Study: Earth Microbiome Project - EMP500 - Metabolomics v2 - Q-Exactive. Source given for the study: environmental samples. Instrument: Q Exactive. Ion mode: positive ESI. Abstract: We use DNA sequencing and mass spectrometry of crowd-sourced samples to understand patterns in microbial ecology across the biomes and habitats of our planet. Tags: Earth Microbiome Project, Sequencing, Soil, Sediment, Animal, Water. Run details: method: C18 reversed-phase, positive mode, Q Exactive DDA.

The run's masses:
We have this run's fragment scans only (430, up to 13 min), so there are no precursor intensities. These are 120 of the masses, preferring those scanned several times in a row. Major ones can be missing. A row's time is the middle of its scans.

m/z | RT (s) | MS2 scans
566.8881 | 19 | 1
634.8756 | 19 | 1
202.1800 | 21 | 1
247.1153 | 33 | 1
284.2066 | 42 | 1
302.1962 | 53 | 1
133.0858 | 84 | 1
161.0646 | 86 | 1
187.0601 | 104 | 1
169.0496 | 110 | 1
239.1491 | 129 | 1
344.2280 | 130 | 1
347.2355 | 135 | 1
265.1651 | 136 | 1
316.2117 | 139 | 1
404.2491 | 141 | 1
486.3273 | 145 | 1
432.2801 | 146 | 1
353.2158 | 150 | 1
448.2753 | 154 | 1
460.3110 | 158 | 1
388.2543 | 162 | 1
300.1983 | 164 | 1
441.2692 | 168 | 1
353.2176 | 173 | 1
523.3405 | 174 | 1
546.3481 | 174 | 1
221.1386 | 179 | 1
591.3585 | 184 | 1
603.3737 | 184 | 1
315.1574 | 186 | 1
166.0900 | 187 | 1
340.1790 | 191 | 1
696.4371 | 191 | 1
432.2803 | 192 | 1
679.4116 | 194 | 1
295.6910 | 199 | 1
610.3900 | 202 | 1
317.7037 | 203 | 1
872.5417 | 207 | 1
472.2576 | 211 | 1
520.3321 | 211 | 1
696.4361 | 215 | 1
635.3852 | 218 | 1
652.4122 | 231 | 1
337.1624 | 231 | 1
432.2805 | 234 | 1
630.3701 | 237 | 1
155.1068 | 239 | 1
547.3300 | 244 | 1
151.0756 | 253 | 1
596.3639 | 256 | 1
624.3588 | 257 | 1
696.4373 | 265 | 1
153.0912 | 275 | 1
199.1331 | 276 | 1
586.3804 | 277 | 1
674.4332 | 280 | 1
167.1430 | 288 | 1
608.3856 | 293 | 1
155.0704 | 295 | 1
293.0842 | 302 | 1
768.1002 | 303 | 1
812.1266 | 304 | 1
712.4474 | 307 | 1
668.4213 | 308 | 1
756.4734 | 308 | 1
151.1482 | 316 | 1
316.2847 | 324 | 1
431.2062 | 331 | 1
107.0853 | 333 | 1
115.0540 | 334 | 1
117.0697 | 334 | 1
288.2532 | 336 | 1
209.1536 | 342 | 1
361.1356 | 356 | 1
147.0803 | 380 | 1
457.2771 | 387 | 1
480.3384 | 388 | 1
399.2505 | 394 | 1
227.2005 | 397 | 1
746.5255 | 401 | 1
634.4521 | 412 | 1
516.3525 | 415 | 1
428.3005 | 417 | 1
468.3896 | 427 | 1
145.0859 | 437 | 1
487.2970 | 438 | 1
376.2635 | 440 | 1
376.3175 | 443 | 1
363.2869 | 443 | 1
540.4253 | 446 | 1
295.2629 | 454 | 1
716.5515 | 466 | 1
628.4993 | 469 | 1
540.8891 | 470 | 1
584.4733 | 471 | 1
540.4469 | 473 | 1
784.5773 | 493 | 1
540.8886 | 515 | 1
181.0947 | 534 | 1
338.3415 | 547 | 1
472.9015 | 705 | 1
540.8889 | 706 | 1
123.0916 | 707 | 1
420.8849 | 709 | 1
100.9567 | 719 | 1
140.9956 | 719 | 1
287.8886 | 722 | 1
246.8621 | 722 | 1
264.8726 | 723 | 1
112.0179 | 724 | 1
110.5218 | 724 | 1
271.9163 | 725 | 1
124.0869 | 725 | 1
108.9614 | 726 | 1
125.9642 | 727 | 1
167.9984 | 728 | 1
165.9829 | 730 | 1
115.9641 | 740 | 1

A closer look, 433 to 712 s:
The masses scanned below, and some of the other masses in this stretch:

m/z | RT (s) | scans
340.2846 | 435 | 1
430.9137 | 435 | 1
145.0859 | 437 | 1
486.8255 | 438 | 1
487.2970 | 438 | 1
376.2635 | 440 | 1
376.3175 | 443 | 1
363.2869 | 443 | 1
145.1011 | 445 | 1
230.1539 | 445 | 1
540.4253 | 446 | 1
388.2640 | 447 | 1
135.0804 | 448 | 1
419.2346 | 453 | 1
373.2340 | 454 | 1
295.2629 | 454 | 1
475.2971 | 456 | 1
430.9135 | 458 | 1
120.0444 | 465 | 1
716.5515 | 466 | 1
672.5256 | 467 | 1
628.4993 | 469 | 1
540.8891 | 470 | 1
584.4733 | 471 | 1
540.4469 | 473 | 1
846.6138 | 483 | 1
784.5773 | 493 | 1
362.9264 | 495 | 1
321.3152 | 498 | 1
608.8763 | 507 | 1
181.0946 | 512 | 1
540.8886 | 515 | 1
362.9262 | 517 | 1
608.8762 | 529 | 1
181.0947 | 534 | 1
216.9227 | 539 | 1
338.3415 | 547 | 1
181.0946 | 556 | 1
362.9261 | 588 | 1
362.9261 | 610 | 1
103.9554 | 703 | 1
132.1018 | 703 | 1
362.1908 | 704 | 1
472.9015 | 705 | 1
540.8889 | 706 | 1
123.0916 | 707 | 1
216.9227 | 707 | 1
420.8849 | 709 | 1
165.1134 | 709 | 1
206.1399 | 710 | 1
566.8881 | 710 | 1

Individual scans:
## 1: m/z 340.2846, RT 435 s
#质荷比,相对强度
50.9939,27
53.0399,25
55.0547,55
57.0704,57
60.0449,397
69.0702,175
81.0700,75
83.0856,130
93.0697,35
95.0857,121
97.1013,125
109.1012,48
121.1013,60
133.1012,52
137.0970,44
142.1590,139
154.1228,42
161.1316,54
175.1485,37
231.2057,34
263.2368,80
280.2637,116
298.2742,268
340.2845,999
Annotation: Ion formula C20H38NO3+; adduct and structure open. Estimated probability 1.00.
Assigned peaks:
340.2845: precursor
298.2742: C18H36NO2+
280.2637: C18H34NO+
263.2368: C18H31O+
175.1485: C13H19+
161.1316: C12H17+
154.1228: C9H16NO+
142.1590: C9H20N+
137.0970: C9H13O+
121.1013: C9H13+
109.1012: C8H13+
97.1013: C7H13+
95.0857: C7H11+
93.0697: C7H9+
83.0856: C6H11+
81.0700: C6H9+
69.0702: C5H9+
60.0449: C2H6NO+
57.0704: C4H9+
55.0547: C4H7+

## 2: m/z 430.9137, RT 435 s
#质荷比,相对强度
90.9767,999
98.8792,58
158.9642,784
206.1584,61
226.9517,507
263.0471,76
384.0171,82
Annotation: Reads as salt cluster ion. Estimated probability 0.84.

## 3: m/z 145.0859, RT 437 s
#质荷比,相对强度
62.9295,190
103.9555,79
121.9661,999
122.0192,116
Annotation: Ion C7H13O3+, likely [M+H]+ of C7H12O3; structure open. Some main peaks are unassigned, so the spectrum may be mixed.

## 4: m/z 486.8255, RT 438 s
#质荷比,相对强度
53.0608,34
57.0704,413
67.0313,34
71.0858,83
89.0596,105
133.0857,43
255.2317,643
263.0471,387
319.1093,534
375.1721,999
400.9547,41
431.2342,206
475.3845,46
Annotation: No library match. No confident formula. Low-mass fragments fit 89.0596 C4H9O2+, 71.0858 C5H11+, 57.0704 C4H9+.

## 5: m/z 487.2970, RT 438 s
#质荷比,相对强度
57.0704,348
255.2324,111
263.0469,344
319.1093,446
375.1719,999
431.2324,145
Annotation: [M+H]+ of C29H43O4P; best candidate, uncertain: CC(C)(C)c1cc2c(c(C(C)(C)C)c1)OP(=O)(O)Oc1c(cc(C(C)(C)C)cc1C(C)(C)C)C2. Estimated probability 0.53.
Assigned peaks:
375.1719: C21H28O4P+
319.1093: C17H20O4P+
263.0469: C13H12O4P+
57.0704: C4H9+
Ranked candidates for C29H43O4P [M+H]+:
CC(C)(C)c1cc2c(c(C(C)(C)C)c1)OP(=O)(O)Oc1c(cc(C(C)(C)C)cc1C(C)(C)C)C2 0.53
CC(C)(C)c1ccc2c(C(C)(C)C)c1Cc1c(C(C)(C)C)ccc(c1C(C)(C)C)OP(=O)(O)O2 0.04
COP1(=O)Oc2c(cc(C(C)(C)C)cc2C(C)(C)C)-c2cc(C(C)(C)C)cc(C(C)(C)C)c2O1 0.04
CC(C)(C)c1cc2c(c(C(C)(C)C)c1)Cc1c(cc(C(C)(C)C)cc1C(C)(C)C)OP(=O)(O)O2 0.04
not listed 0.35

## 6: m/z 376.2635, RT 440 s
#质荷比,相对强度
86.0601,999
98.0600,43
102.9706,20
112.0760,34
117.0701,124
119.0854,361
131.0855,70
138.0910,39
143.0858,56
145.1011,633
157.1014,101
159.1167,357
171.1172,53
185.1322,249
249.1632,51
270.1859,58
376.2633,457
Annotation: Tentative composition C26H34NO+. Estimated probability 0.58.
Assigned peaks:
376.2633: precursor
270.1859: C18H24NO+
249.1632: C19H21+
185.1322: C14H17+
171.1172: C13H15+
159.1167: C12H15+
157.1014: C12H13+
145.1011: C11H13+
143.0858: C11H11+
131.0855: C10H11+
119.0854: C9H11+
117.0701: C9H9+
98.0600: C5H8NO+
86.0601: C4H8NO+

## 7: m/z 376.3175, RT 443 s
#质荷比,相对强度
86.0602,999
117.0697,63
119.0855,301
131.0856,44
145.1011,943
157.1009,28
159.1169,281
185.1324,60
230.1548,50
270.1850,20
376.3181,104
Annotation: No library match. Ranked ion formulas (unconfirmed): C19H42N3O4+ 0.19. Low-mass fragments fit 159.1169 C12H15+, 145.1011 C11H13+, 119.0855 C9H11+, 117.0697 C9H9+, 86.0602 C4H8NO+.

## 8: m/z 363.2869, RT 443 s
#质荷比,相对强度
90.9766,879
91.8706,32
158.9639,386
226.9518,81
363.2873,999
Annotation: Ion formula C21H40NaO3+; adduct and structure open. This ion alone may not settle the call. Some main peaks are unassigned, so the spectrum may be mixed.

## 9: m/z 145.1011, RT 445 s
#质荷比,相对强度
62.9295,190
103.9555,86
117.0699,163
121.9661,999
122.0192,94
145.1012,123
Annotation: Ion formula C11H13+; adduct and structure open. A better scan would help confirm this. Some main peaks are unassigned, so the spectrum may be mixed.

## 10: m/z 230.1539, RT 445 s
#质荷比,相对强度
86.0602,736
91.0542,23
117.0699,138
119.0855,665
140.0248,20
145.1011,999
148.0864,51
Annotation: Ion formula C15H20NO+; adduct and structure open. Estimated probability 0.99.
Assigned peaks:
145.1011: C11H13+
119.0855: C9H11+
117.0699: C9H9+
86.0602: C4H8NO+

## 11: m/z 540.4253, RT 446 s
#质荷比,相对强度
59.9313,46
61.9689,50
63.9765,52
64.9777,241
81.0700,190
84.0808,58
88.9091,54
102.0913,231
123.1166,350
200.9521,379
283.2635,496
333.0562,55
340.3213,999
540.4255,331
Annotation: Ion C31H58NO6+, likely [M+H]+ of C31H57NO6; structure open. Estimated probability 0.92.
Assigned peaks:
540.4255: precursor
340.3213: C21H42NO2+
283.2635: C18H35O2+
123.1166: C9H15+
102.0913: C5H12NO+
84.0808: C5H10N+
81.0700: C6H9+
Ranked candidates for C31H57NO6 [M+H]+:
CCCCCCCCCCCCCCCC(=O)OCCN1C(C)(C)CC(OC(=O)CCC(=O)O)CC1(C)C (in silico) 0.23
not listed 0.77

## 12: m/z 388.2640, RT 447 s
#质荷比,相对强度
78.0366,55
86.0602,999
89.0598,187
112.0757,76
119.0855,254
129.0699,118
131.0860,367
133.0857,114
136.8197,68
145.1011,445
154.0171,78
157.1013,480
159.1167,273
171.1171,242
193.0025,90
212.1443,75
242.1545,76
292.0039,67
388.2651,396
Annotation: Ion formula C27H34NO+; adduct and structure open. Estimated probability 0.96.
Assigned peaks:
388.2651: precursor
242.1545: C16H20NO+
212.1443: C15H18N+
171.1171: C13H15+
159.1167: C12H15+
157.1013: C12H13+
145.1011: C11H13+
131.0860: C10H11+
129.0699: C10H9+
119.0855: C9H11+
112.0757: C6H10NO+
86.0602: C4H8NO+

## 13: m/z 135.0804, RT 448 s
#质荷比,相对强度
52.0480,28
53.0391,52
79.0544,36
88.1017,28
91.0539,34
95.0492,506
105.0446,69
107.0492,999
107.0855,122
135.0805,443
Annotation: Ion formula C9H11O+; adduct and structure open. Estimated probability 1.00.
Assigned peaks:
135.0805: precursor
107.0855: C8H11+
107.0492: C7H7O+
95.0492: C6H7O+
53.0391: C4H5+

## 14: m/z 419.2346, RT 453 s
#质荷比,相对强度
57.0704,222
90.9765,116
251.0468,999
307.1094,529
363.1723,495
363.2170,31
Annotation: Ion formula C24H36O4P+; adduct and structure open. May be an in-source fragment. Estimated probability 0.99.
Assigned peaks:
363.1723: C20H28O4P+
307.1094: C16H20O4P+
251.0468: C12H12O4P+
57.0704: C4H9+

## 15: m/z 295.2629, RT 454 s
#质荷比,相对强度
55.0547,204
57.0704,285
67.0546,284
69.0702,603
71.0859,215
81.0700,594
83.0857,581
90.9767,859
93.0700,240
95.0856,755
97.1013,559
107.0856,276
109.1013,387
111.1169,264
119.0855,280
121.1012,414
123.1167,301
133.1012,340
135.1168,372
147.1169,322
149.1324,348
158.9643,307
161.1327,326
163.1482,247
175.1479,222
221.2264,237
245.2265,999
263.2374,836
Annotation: Ion formula C19H35O2+; adduct and structure open. Estimated probability 1.00. Likely class: Fatty Acyls.
Assigned peaks:
263.2374: C18H31O+
245.2265: C18H29+
221.2264: C16H29+
163.1482: C12H19+
161.1327: C12H17+
149.1324: C11H17+
147.1169: C11H15+
135.1168: C10H15+
123.1167: C9H15+
121.1012: C9H13+
119.0855: C9H11+
111.1169: C8H15+
109.1013: C8H13+
107.0856: C8H11+
97.1013: C7H13+
95.0856: C7H11+
93.0700: C7H9+
83.0857: C6H11+
81.0700: C6H9+
71.0859: C5H11+
69.0702: C5H9+
67.0546: C5H7+
57.0704: C4H9+
55.0547: C4H7+

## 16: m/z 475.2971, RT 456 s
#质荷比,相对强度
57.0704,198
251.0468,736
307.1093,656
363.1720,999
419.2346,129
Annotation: [M+H]+ of C28H43O4P; best candidate, uncertain: bis(2,4-ditert-butylphenyl) hydrogen phosphate, CC(C)(C)c1ccc(OP(=O)(O)Oc2ccc(C(C)(C)C)cc2C(C)(C)C)c(C(C)(C)C)c1. Estimated probability 0.59. Likely class: Organic phosphoric acids and derivatives.
Assigned peaks:
419.2346: C24H36O4P+
363.1720: C20H28O4P+
307.1093: C16H20O4P+
251.0468: C12H12O4P+
57.0704: C4H9+
Ranked candidates for C28H43O4P [M+H]+:
bis(2,4-ditert-butylphenyl) hydrogen phosphate, CC(C)(C)c1ccc(OP(=O)(O)Oc2ccc(C(C)(C)C)cc2C(C)(C)C)c(C(C)(C)C)c1 0.59
not listed 0.41

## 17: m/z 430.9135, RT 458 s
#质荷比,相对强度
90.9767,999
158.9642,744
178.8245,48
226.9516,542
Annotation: Reads as salt cluster ion. Estimated probability 0.84.

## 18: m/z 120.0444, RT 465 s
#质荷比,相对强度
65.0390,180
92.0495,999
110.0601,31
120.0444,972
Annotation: C7H7NO2, seen as [M+H-H2O]+; assigned to 2-Aminobenzoic acid, Nc1ccccc1C(=O)O. Estimated probability 0.94.
Assigned peaks:
120.0444: precursor
92.0495: C6H6N+
65.0390: C5H5+
Ranked candidates for C7H7NO2 [M+H-H2O]+:
2-Aminobenzoic acid, Nc1ccccc1C(=O)O 0.94
not listed 0.06

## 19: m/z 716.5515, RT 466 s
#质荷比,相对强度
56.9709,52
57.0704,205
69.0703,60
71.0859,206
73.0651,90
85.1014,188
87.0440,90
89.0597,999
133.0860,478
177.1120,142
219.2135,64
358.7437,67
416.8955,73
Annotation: [M+NH4]+ of C36H74O12; a weak lead is CCCCCCCCCCCCCCOCCOCCOCCOCCOCCOCCOCCOCCOCCOCCOCCO or something close to it. Estimated probability 0.56.
Assigned peaks:
177.1120: C8H17O4+
89.0597: C4H9O2+
87.0440: C4H7O2+
85.1014: C6H13+
73.0651: C4H9O+
71.0859: C5H11+
69.0703: C5H9+
57.0704: C4H9+

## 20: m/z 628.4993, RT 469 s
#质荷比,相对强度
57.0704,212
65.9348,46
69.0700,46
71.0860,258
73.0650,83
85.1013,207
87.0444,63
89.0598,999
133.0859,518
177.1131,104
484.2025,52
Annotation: Ion C32H70NO10+, likely [M+NH4]+ of C32H66O10; structure open. Estimated probability 0.96.
Assigned peaks:
177.1131: C8H17O4+
89.0598: C4H9O2+
87.0444: C4H7O2+
85.1013: C6H13+
73.0650: C4H9O+
71.0860: C5H11+
69.0700: C5H9+
57.0704: C4H9+
Ranked candidates for C32H66O10 [M+NH4]+:
CCCCCCCCCCCCCCOCCOCCOCCOCCOCCOCCOCCOCCOCCO 0.50
not listed 0.50

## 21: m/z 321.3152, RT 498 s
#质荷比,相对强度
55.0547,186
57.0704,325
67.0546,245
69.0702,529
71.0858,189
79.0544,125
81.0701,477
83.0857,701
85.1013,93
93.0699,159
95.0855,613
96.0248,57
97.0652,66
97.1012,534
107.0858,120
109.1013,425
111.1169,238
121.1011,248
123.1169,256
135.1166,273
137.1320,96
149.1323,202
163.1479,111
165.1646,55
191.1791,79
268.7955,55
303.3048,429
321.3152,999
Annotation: Ion formula C22H41O+; adduct and structure open. Estimated probability 1.00.
Assigned peaks:
321.3152: precursor
303.3048: C22H39+
191.1791: C14H23+
165.1646: C12H21+
163.1479: C12H19+
149.1323: C11H17+
137.1320: C10H17+
135.1166: C10H15+
123.1169: C9H15+
121.1011: C9H13+
111.1169: C8H15+
109.1013: C8H13+
107.0858: C8H11+
97.1012: C7H13+
97.0652: C6H9O+
95.0855: C7H11+
93.0699: C7H9+
85.1013: C6H13+
83.0857: C6H11+
81.0701: C6H9+
79.0544: C6H7+
71.0858: C5H11+
69.0702: C5H9+
67.0546: C5H7+
57.0704: C4H9+
55.0547: C4H7+

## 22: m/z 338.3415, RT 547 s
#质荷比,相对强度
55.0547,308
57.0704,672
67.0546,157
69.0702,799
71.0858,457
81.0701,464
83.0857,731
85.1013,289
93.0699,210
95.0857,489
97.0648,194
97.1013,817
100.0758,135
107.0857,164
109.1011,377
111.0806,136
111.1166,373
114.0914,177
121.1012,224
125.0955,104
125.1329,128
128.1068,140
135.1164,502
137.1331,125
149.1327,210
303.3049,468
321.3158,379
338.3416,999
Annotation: C22H43NO, seen as [M+H]+: FA 22:1 amide.
Assigned peaks:
338.3416: precursor
321.3158: C22H41O+
303.3049: C22H39+
149.1327: C11H17+
137.1331: C10H17+
135.1164: C10H15+
128.1068: C7H14NO+
125.1329: C9H17+
125.0955: C8H13O+
121.1012: C9H13+
114.0914: C6H12NO+
111.1166: C8H15+
111.0806: C7H11O+
109.1011: C8H13+
107.0857: C8H11+
100.0758: C5H10NO+
97.1013: C7H13+
97.0648: C6H9O+
95.0857: C7H11+
93.0699: C7H9+
85.1013: C6H13+
83.0857: C6H11+
81.0701: C6H9+
71.0858: C5H11+
69.0702: C5H9+
67.0546: C5H7+
57.0704: C4H9+
55.0547: C4H7+

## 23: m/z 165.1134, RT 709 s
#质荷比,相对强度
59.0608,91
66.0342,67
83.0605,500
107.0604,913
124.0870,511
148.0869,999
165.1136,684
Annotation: Ion formula C8H13N4+; adduct and structure open. Estimated probability 1.00.
Assigned peaks:
165.1136: precursor
148.0869: C8H10N3+
124.0870: C6H10N3+
107.0604: C6H7N2+
83.0605: C4H7N2+
66.0342: C4H4N+
59.0608: C2H7N2+

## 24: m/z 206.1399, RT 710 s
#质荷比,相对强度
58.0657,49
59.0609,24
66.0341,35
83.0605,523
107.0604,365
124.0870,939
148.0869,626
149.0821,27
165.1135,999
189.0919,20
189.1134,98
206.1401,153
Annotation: Ion formula C10H16N5+; adduct and structure open. Estimated probability 1.00.
Assigned peaks:
206.1401: precursor
189.1134: C10H13N4+
165.1135: C8H13N4+
148.0869: C8H10N3+
124.0870: C6H10N3+
107.0604: C6H7N2+
83.0605: C4H7N2+
58.0657: C3H8N+

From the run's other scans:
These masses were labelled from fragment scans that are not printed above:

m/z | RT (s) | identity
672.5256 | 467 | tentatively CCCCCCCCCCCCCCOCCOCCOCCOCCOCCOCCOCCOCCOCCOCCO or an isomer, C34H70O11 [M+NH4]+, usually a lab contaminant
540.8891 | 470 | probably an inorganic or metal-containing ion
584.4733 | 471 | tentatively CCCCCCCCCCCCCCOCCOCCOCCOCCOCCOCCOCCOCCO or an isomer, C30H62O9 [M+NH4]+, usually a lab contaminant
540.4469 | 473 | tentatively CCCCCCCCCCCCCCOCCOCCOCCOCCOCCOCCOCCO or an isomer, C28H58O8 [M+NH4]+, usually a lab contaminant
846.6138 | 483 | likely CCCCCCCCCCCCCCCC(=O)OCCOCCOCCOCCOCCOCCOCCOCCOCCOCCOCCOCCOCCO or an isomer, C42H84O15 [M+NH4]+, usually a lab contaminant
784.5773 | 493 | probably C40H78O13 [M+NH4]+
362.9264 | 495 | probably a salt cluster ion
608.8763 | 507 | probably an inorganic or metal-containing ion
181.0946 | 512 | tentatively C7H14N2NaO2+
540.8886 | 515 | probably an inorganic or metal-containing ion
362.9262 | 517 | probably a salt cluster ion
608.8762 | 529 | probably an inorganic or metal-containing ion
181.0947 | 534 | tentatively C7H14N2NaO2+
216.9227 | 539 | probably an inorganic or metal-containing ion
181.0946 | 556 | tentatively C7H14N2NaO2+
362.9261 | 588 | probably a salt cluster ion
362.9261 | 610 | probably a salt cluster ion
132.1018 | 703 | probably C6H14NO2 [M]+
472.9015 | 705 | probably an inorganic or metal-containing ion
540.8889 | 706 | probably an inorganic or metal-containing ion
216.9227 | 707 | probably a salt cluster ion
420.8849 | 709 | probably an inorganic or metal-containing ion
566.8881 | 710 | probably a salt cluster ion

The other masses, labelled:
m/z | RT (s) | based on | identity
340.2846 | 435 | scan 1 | C20H38NO3+
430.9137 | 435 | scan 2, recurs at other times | probably a salt cluster ion (perhaps background, or a peak's tail)
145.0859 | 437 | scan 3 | probably C7H12O3 [M+H]+ (the spectrum may be mixed)
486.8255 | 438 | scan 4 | unlabelled
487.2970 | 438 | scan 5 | tentatively CC(C)(C)c1cc2c(c(C(C)(C)C)c1)OP(=O)(O)Oc1c(cc(C(C)(C)C)cc1C(C)(C)C)C2, C29H43O4P [M+H]+, usually a lab contaminant
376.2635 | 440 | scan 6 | tentatively C26H34NO+
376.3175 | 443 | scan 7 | unlabelled
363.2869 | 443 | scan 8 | probably C21H40NaO3+ (the spectrum may be mixed)
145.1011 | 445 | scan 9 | probably C11H13+ (the spectrum may be mixed)
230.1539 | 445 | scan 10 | C15H20NO+
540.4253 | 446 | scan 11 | probably C31H57NO6 [M+H]+
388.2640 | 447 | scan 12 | C27H34NO+
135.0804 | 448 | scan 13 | C9H11O+
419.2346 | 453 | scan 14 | C24H36O4P+
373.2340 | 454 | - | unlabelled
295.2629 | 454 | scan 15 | C19H35O2+
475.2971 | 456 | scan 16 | tentatively bis(2,4-ditert-butylphenyl) hydrogen phosphate, C28H43O4P [M+H]+, usually a lab contaminant
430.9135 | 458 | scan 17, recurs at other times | probably a salt cluster ion (perhaps background, or a peak's tail)
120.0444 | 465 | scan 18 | 2-Aminobenzoic acid, C7H7NO2 [M+H-H2O]+
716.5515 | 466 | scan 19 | tentatively CCCCCCCCCCCCCCOCCOCCOCCOCCOCCOCCOCCOCCOCCOCCOCCO or an isomer, C36H74O12 [M+NH4]+, usually a lab contaminant
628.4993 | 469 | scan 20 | probably C32H66O10 [M+NH4]+, in a PEG-type series, so probably a contaminant
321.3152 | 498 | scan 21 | C22H41O+
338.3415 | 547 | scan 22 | putatively FA 22:1 amide, C22H43NO [M+H]+, usually a lab contaminant
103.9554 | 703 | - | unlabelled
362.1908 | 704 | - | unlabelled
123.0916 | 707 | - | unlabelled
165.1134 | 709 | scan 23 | C8H13N4+
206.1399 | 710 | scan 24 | C10H16N5+